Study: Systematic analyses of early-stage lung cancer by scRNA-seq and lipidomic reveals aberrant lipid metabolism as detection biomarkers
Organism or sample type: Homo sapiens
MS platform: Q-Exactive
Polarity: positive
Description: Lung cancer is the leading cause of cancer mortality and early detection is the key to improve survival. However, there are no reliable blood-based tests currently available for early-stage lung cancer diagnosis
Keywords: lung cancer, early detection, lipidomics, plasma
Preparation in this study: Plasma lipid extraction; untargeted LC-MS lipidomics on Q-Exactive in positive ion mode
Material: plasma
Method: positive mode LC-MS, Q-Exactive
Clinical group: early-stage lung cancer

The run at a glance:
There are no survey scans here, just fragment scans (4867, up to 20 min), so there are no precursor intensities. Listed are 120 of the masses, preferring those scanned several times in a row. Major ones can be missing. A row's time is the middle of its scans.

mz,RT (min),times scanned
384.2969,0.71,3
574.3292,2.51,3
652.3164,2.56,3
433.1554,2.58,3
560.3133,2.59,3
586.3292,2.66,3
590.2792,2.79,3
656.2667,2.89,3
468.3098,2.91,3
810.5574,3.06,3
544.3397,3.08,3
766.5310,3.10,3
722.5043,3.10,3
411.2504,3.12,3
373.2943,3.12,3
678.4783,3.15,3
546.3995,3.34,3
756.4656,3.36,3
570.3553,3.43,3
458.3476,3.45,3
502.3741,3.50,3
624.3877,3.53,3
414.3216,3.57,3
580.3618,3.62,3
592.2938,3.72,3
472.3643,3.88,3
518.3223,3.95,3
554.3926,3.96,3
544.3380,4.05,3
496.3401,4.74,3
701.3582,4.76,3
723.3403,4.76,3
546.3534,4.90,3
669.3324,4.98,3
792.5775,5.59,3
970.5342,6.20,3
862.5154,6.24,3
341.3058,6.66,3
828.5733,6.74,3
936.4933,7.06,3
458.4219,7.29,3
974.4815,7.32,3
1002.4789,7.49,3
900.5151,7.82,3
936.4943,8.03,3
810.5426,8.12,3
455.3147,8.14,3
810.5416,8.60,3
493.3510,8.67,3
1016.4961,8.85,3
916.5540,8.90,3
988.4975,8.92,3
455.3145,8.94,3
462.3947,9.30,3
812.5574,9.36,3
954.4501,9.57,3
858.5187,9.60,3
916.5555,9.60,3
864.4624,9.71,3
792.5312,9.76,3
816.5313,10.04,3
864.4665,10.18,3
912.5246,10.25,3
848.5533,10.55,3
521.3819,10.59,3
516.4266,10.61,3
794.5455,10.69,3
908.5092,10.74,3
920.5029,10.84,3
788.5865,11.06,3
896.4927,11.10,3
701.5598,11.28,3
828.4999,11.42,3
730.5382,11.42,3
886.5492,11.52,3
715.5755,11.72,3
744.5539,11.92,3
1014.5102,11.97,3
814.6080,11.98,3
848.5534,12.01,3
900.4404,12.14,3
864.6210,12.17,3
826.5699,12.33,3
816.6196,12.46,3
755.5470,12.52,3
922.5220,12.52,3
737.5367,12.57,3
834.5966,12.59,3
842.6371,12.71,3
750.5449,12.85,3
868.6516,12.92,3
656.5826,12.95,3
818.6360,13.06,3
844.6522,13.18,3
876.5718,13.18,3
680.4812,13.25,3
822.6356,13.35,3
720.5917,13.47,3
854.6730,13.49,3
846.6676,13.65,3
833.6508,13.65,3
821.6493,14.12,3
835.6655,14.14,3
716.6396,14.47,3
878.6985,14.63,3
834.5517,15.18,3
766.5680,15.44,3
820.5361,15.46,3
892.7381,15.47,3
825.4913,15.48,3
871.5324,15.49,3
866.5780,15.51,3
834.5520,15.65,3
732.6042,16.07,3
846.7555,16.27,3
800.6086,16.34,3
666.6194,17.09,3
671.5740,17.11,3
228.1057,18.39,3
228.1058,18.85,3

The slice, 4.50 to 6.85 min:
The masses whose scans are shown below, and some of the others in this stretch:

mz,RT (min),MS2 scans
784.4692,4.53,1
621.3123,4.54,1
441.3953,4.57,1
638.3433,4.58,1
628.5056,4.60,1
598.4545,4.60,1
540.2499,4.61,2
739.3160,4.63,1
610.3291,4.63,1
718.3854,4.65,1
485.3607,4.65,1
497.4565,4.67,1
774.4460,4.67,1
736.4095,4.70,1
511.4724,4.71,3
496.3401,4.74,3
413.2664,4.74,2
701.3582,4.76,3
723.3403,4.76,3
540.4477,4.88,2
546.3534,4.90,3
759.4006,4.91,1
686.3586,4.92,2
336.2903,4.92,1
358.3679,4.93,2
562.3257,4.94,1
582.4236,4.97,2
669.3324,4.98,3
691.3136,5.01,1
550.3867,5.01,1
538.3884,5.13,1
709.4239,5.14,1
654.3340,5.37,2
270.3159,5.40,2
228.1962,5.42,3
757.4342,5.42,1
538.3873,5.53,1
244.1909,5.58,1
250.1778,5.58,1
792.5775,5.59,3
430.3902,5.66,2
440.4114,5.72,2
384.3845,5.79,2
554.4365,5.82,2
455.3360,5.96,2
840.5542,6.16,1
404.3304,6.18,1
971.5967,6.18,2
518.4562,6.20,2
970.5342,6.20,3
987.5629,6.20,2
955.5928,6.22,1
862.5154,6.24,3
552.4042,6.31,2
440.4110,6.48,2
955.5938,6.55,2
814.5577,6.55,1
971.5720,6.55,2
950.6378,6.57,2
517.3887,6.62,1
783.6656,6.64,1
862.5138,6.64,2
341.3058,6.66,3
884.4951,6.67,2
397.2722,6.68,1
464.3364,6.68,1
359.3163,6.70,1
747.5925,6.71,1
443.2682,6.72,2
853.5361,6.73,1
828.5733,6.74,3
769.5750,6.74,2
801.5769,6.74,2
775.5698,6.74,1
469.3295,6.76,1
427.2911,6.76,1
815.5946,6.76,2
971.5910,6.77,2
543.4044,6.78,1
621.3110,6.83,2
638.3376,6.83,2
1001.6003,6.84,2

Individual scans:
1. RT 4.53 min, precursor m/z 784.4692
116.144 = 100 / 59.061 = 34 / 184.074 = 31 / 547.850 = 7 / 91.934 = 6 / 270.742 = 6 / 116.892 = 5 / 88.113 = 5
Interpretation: Small ions: 116.144 C7H18N+, 88.113 C5H14N+, 59.061 C2H7N2+.

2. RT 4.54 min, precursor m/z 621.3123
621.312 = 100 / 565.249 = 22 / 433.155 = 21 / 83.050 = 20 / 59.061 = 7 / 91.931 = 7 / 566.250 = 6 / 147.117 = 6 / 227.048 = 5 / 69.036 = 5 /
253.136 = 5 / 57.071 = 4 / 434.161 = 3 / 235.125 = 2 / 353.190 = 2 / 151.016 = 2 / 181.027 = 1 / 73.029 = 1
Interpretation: Precursor loses C4H8 to 565.249. Fragments: 565.249 C29H43O7P2+, 433.155 C19H31O7P2+. Best ion formula, uncertain: C33H51O7P2+.

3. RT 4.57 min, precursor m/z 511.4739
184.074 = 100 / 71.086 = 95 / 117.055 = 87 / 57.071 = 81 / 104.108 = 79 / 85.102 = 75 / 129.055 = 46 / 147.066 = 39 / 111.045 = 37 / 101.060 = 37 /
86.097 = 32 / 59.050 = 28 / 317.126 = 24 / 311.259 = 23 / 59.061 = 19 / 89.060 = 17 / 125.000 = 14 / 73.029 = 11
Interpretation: Small ions: 117.055 C5H9O3+, 104.108 C5H14NO+, 85.102 C6H13+, 71.086 C5H11+, 57.071 C4H9+. Commonly read as 104.108 (choline), though other structures fit.

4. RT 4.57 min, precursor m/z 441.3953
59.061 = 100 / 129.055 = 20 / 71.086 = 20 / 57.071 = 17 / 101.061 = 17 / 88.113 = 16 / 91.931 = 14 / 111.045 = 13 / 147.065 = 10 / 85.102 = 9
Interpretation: Peaks explained: 147.065 C6H11O4+, 129.055 C6H9O3+, 111.045 C6H7O2+, 101.061 C5H9O2+, 71.086 C5H11+, 57.071 C4H9+. Ion C27H53O4+, likely [M+H]+ of C27H52O4; structure open. Much of the strong signal is not assigned to this ion.

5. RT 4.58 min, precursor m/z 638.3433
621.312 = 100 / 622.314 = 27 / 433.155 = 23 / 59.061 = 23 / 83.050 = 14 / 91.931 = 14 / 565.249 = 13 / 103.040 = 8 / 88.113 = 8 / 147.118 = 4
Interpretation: Small ions: 103.040 C4H7O3+, 88.113 C5H14N+, 59.061 C2H7N2+.

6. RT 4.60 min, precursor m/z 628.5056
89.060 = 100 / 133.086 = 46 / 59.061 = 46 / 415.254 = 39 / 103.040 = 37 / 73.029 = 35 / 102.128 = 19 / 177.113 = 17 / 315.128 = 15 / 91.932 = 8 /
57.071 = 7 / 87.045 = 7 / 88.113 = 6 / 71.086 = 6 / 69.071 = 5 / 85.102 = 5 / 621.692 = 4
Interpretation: Small ions: 103.040 C4H7O3+, 102.128 C6H16N+, 89.060 C4H9O2+, 73.029 C3H5O2+, 59.061 C2H7N2+. Commonly read as 89.060 (polyethylene glycol unit), though other structures fit.

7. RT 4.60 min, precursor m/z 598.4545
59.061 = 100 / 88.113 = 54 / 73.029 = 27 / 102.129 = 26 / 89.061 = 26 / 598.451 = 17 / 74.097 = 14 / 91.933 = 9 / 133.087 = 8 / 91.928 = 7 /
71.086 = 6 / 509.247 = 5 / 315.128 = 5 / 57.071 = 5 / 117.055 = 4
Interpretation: Small ions: 102.129 C6H16N+, 89.061 C4H9O2+, 88.113 C5H14N+, 73.029 C3H5O2+, 59.061 C2H7N2+. Commonly read as 89.061 (polyethylene glycol unit), though other structures fit.

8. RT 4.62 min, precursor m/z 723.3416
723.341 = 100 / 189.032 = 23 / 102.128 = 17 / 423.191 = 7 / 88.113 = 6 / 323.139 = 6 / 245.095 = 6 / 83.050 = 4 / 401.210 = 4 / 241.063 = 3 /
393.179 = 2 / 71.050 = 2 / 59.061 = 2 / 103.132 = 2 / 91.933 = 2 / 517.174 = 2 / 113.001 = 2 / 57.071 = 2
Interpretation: Ion C35H58NaO10P2+, likely [M+Na]+ of C35H58O10P2; structure open. Another ion of the same compound would help confirm this.

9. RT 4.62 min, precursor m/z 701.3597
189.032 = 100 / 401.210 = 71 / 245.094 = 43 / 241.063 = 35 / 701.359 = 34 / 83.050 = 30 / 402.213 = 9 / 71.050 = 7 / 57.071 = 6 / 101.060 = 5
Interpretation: Elutes with scan 8, and together they fit one molecule, C35H58O10P2, as [M+Na]+ there and [M+H]+ here. The ion is then C35H59O10P2+.
Candidates for C35H58O10P2 [M+H]+, with the chance of each:
  COP(=O)(OCC(CO)(CO)COP(=O)(OC)Oc1ccc(C(C)(C)C)cc1C(C)(C)C)Oc1ccc(C(C)(C)C)cc1C(C)(C)C (in silico), p=0.14
  something else, p=0.86

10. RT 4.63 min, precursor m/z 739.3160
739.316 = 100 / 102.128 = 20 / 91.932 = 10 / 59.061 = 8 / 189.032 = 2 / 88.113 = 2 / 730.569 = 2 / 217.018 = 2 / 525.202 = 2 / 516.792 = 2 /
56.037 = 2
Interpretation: Best ion formula, uncertain: C35H58KO10P2+. Another ion of the same compound would help confirm this.

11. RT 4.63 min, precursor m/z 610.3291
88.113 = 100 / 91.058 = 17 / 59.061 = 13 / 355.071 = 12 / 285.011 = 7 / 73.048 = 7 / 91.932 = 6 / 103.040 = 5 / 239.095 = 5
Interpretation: Small ions: 103.040 C4H7O3+, 88.113 C5H14N+, 59.061 C2H7N2+.

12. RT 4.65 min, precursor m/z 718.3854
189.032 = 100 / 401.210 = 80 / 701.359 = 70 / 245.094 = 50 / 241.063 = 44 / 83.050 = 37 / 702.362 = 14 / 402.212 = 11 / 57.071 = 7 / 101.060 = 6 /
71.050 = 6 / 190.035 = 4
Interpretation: Precursor loses NH3 to 701.359. Assigned product ions: 701.359 C35H59O10P2+, 401.210 C20H34O6P+, 245.094 C11H18O4P+, 241.063 C11H14O4P+, 189.032 C7H10O4P+, 83.050 C5H7O+. Ion C35H62NO10P2+, likely [M+NH4]+ of C35H58O10P2; structure open.
Candidates for C35H58O10P2 [M+NH4]+, with the chance of each:
  COP(=O)(OCC(CO)(CO)COP(=O)(OC)Oc1ccc(C(C)(C)C)cc1C(C)(C)C)Oc1ccc(C(C)(C)C)cc1C(C)(C)C (in silico), p=0.13
  something else, p=0.87

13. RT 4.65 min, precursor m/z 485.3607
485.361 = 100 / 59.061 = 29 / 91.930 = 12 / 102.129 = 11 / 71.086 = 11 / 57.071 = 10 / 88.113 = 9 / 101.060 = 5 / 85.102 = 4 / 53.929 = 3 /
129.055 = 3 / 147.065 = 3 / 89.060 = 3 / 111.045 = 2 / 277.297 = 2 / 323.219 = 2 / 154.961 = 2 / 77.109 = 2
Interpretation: Small ions: 102.129 C6H16N+, 88.113 C5H14N+, 71.086 C5H11+, 59.061 C2H7N2+, 57.071 C4H9+.

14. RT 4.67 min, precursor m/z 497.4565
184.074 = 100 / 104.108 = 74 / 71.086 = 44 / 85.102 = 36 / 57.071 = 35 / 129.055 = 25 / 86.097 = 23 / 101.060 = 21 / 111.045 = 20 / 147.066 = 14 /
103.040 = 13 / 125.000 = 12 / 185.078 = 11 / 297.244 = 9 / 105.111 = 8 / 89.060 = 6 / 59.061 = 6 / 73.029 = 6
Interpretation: Small ions: 104.108 C5H14NO+, 86.097 C5H12N+, 85.102 C6H13+, 71.086 C5H11+, 57.071 C4H9+. Commonly read as 104.108 (choline), though other structures fit.

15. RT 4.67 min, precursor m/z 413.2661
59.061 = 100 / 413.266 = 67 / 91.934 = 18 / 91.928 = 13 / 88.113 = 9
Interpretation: Ion formula C24H38NaO4+; adduct and structure open. This scan alone may not settle the call. Much of the strong signal is not assigned to this ion.

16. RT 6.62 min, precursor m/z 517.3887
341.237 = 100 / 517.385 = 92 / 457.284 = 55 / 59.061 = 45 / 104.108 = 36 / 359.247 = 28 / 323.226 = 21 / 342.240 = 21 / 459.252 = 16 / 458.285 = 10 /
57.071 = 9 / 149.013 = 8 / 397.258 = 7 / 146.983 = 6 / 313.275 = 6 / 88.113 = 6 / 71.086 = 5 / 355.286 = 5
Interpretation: Small ions: 104.108 C5H14NO+, 88.113 C5H14N+, 71.086 C5H11+, 59.061 C2H7N2+, 57.071 C4H9+. Commonly read as 104.108 (choline), though other structures fit.

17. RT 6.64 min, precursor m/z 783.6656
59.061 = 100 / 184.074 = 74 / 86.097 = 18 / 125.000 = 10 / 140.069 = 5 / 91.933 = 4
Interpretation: Small ions: 86.097 C5H12N+, 59.061 C2H7N2+.

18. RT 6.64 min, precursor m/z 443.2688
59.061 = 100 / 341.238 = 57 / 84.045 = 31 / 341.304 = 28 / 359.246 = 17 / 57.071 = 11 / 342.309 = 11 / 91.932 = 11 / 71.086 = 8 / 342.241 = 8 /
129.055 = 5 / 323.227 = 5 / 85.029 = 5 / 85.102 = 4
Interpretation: Small ions: 84.045 C4H6NO+, 71.086 C5H11+, 59.061 C2H7N2+, 57.071 C4H9+. Commonly read as 84.045 (glutamate or glutamine fragment), though other structures fit. Formula candidates: C21H39N4O4S+, score 0.18.

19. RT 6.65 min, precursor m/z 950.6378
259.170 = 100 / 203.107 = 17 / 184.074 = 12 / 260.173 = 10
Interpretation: Peaks explained: 259.170 C17H23O2+, 203.107 C13H15O2+. Best ion formula, uncertain: C56H88NO11+.

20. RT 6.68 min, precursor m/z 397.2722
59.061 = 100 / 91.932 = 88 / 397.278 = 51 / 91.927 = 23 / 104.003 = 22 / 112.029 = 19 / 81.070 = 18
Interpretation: Small ions: 81.070 C6H9+, 59.061 C2H7N2+.

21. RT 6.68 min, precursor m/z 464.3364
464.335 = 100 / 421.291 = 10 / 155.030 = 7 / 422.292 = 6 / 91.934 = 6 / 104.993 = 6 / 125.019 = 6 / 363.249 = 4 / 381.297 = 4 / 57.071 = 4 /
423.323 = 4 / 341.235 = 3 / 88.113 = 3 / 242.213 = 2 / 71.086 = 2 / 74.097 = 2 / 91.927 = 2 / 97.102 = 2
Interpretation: Precursor loses C3H6 to 422.292. Small ions: 97.102 C7H13+, 88.113 C5H14N+, 74.097 C4H12N+, 71.086 C5H11+, 57.071 C4H9+.

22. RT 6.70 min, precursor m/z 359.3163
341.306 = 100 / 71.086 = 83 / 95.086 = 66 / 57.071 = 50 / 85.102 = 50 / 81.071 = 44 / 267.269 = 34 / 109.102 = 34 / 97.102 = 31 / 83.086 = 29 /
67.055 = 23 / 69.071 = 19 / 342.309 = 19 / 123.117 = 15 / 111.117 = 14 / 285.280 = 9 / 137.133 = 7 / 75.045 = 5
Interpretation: Neutral losses: H2O (water) to 341.306. [M+H]+ of MG 18:0, C21H42O4; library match, given at the level the spectrum supports.

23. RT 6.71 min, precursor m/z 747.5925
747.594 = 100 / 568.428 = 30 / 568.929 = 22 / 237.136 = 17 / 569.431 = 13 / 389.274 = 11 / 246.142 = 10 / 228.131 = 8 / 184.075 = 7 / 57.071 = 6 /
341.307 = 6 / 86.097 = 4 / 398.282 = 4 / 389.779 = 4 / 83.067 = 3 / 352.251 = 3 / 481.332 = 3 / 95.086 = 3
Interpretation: Small ions: 95.086 C7H11+, 86.097 C5H12N+, 57.071 C4H9+.

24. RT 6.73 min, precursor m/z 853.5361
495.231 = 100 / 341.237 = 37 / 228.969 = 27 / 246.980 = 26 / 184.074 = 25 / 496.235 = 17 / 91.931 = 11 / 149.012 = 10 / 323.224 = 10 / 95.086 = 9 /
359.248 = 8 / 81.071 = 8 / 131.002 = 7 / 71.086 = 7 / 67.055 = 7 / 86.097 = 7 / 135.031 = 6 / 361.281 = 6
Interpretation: Small ions: 95.086 C7H11+, 86.097 C5H12N+, 81.071 C6H9+, 71.086 C5H11+, 67.055 C5H7+.

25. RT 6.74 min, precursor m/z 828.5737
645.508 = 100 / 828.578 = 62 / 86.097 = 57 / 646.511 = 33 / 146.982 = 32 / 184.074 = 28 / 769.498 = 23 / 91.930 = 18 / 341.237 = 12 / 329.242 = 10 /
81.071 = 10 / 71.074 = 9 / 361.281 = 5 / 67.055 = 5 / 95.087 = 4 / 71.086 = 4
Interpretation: Assigned ions: 769.498 C40H75NaO10P+, 146.982 C2H5NaO4P+, 86.097 C5H12N+. A weak lead: PC 35:1;O2, C43H84NO10P, [M+Na]+.

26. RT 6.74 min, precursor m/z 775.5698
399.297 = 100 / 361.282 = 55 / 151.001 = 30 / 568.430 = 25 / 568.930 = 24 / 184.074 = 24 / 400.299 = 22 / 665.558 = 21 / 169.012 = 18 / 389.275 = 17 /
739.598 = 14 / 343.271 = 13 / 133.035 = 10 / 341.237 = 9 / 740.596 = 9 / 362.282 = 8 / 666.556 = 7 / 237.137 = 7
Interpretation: Precursor loses HCl to 739.598.

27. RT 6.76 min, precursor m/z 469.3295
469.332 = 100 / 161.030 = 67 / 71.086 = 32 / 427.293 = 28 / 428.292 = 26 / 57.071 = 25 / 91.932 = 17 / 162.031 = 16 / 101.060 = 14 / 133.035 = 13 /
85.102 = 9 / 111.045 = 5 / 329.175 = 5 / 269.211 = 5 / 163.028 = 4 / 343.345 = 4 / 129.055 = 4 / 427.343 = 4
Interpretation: Best ion formula, uncertain: C28H46NaO4+. Another ion of the same compound would help confirm this.

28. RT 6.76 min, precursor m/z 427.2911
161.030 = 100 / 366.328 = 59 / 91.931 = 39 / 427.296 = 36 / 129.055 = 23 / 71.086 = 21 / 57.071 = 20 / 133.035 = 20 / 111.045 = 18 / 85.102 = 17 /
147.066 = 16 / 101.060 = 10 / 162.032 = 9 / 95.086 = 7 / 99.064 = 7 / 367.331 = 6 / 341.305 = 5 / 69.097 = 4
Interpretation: Small ions: 95.086 C7H11+, 85.102 C6H13+, 71.086 C5H11+, 57.071 C4H9+.

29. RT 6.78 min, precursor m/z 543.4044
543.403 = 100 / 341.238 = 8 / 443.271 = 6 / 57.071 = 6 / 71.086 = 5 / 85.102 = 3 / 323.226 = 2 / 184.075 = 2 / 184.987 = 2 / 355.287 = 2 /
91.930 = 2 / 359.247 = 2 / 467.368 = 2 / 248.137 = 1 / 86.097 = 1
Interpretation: Small ions: 86.097 C5H12N+, 85.102 C6H13+, 71.086 C5H11+, 57.071 C4H9+.

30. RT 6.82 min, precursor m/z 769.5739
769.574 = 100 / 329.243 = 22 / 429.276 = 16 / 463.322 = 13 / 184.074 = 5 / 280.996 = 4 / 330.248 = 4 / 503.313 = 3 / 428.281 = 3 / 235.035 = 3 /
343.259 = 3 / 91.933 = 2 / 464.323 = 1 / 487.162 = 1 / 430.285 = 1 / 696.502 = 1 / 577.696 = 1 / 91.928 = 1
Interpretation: A weak lead: PA 39:0, C42H83O8P, [M+Na]+. Another ion of the same compound would help confirm this.

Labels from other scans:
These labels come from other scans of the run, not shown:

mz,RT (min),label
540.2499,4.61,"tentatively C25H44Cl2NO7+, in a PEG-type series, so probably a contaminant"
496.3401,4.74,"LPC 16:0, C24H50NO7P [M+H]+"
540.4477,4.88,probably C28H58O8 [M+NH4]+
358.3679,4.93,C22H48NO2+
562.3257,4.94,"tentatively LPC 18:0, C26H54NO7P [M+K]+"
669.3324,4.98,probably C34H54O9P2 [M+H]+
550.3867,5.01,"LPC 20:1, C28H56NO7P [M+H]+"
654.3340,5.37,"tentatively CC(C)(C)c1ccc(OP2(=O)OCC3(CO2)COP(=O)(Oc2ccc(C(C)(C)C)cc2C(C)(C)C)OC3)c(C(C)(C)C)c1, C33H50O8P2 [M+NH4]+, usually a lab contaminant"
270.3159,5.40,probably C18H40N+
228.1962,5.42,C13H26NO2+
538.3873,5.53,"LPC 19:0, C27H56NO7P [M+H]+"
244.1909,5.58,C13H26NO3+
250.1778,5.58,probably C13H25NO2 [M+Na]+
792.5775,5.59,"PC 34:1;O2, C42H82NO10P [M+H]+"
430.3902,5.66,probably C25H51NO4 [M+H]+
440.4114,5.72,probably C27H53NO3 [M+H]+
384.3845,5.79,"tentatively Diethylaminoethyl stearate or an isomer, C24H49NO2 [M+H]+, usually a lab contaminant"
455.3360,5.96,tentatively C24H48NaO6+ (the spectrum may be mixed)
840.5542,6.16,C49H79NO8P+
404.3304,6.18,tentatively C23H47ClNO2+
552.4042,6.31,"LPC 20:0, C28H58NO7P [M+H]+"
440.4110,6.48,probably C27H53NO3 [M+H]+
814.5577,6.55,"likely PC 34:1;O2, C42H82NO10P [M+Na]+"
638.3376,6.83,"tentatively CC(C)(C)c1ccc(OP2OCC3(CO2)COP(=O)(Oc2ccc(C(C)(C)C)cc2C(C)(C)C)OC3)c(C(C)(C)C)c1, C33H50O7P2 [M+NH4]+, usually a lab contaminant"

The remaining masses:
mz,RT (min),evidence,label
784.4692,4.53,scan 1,unassigned
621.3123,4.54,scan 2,tentatively C33H51O7P2+
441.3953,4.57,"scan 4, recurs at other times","probably C27H52O4 [M+H]+ (the spectrum may be mixed) (perhaps background, or a peak's tail)"
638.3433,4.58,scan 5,unassigned
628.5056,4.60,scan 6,unassigned
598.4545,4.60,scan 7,unassigned
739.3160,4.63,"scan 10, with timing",probably [M+K]+ of the molecule that gives 718.3854 (C35H58O10P2)
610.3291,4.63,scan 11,unassigned
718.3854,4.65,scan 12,probably C35H58O10P2 [M+NH4]+
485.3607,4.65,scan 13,unassigned
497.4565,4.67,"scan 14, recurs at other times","unassigned (perhaps background, or a peak's tail)"
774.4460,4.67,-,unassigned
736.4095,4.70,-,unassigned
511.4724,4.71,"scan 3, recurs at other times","unassigned (perhaps background, or a peak's tail)"
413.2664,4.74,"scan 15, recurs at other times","probably C24H38NaO4+ (the spectrum may be mixed) (perhaps background, or a peak's tail)"
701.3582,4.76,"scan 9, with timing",probably [M+H]+ of the molecule that gives 723.3403 (C35H58O10P2)
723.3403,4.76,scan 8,probably C35H58O10P2 [M+Na]+
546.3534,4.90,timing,probably [M+Na]+ of the molecule that gives 562.3257 (tentatively LPC 18:0)
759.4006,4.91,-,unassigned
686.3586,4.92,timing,probably [M+NH4]+ of the molecule that gives 669.3324 (C34H54O9P2)
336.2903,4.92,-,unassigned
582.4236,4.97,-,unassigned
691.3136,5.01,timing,probably [M+Na]+ of the molecule that gives 669.3324 (C34H54O9P2)
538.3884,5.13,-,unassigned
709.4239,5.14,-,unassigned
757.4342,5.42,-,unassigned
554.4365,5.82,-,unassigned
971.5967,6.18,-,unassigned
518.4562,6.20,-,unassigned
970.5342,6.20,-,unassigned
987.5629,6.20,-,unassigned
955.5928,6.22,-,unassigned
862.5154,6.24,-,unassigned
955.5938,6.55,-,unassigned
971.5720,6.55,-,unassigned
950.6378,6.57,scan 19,tentatively C56H88NO11+
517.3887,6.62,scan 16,unassigned
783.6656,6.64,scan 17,unassigned
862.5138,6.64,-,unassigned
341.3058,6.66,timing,probably [M+H-H2O]+ of the molecule that gives 359.3163 (putatively MG 18:0)
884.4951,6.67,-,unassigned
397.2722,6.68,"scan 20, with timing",probably [M+K]+ of the molecule that gives 359.3163 (putatively MG 18:0)
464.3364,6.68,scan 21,unassigned
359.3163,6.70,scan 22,"putatively MG 18:0, C21H42O4 [M+H]+"
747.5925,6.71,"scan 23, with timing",probably [M+H]+ of the molecule that gives 769.5750 (tentatively PA 39:0)
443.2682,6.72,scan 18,unassigned
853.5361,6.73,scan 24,unassigned
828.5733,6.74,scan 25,"tentatively PC 35:1;O2, C43H84NO10P [M+Na]+"
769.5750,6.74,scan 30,"tentatively PA 39:0, C42H83O8P [M+Na]+"
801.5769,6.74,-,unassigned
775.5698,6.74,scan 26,unassigned
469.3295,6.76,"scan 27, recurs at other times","tentatively C28H46NaO4+ (perhaps background, or a peak's tail)"
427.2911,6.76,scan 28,unassigned
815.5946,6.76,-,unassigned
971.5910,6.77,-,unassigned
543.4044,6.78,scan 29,unassigned
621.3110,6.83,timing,"probably [M+H]+ of the molecule that gives 638.3376 (C33H50O7P2), usually a lab contaminant"
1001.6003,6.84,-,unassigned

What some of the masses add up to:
- At 4.65 min, 2 masses probably come from one molecule, C35H58O10P2: 718.3854 [M+NH4]+ and 739.3160 [M+K]+.
- At 4.76 min, 2 masses probably come from one molecule, C35H58O10P2: 723.3403 [M+Na]+ and 701.3582 [M+H]+.
- At 4.94 min, 2 masses probably come from one molecule, tentatively LPC 18:0 (C26H54NO7P): 562.3257 [M+K]+ and 546.3534 [M+Na]+.
- At 4.98 min, 3 masses probably come from one molecule, C34H54O9P2: 669.3324 [M+H]+, 691.3136 [M+Na]+ and 686.3586 [M+NH4]+.
- At 6.70 min, 3 masses probably come from one molecule, putatively MG 18:0 (C21H42O4): 359.3163 [M+H]+, 397.2722 [M+K]+ and 341.3058 [M+H-H2O]+.
- At 6.74 min, 2 masses probably come from one molecule, tentatively PA 39:0 (C42H83O8P): 769.5750 [M+Na]+ and 747.5925 [M+H]+.
- At 6.83 min, 2 masses probably come from one molecule, tentatively CC(C)(C)c1ccc(OP2OCC3(CO2)COP(=O)(Oc2ccc(C(C)(C)C)cc2C(C)(C)C)OC3)c(C(C)(C)C)c1 (C33H50O7P2), usually a lab contaminant: 638.3376 [M+NH4]+ and 621.3110 [M+H]+.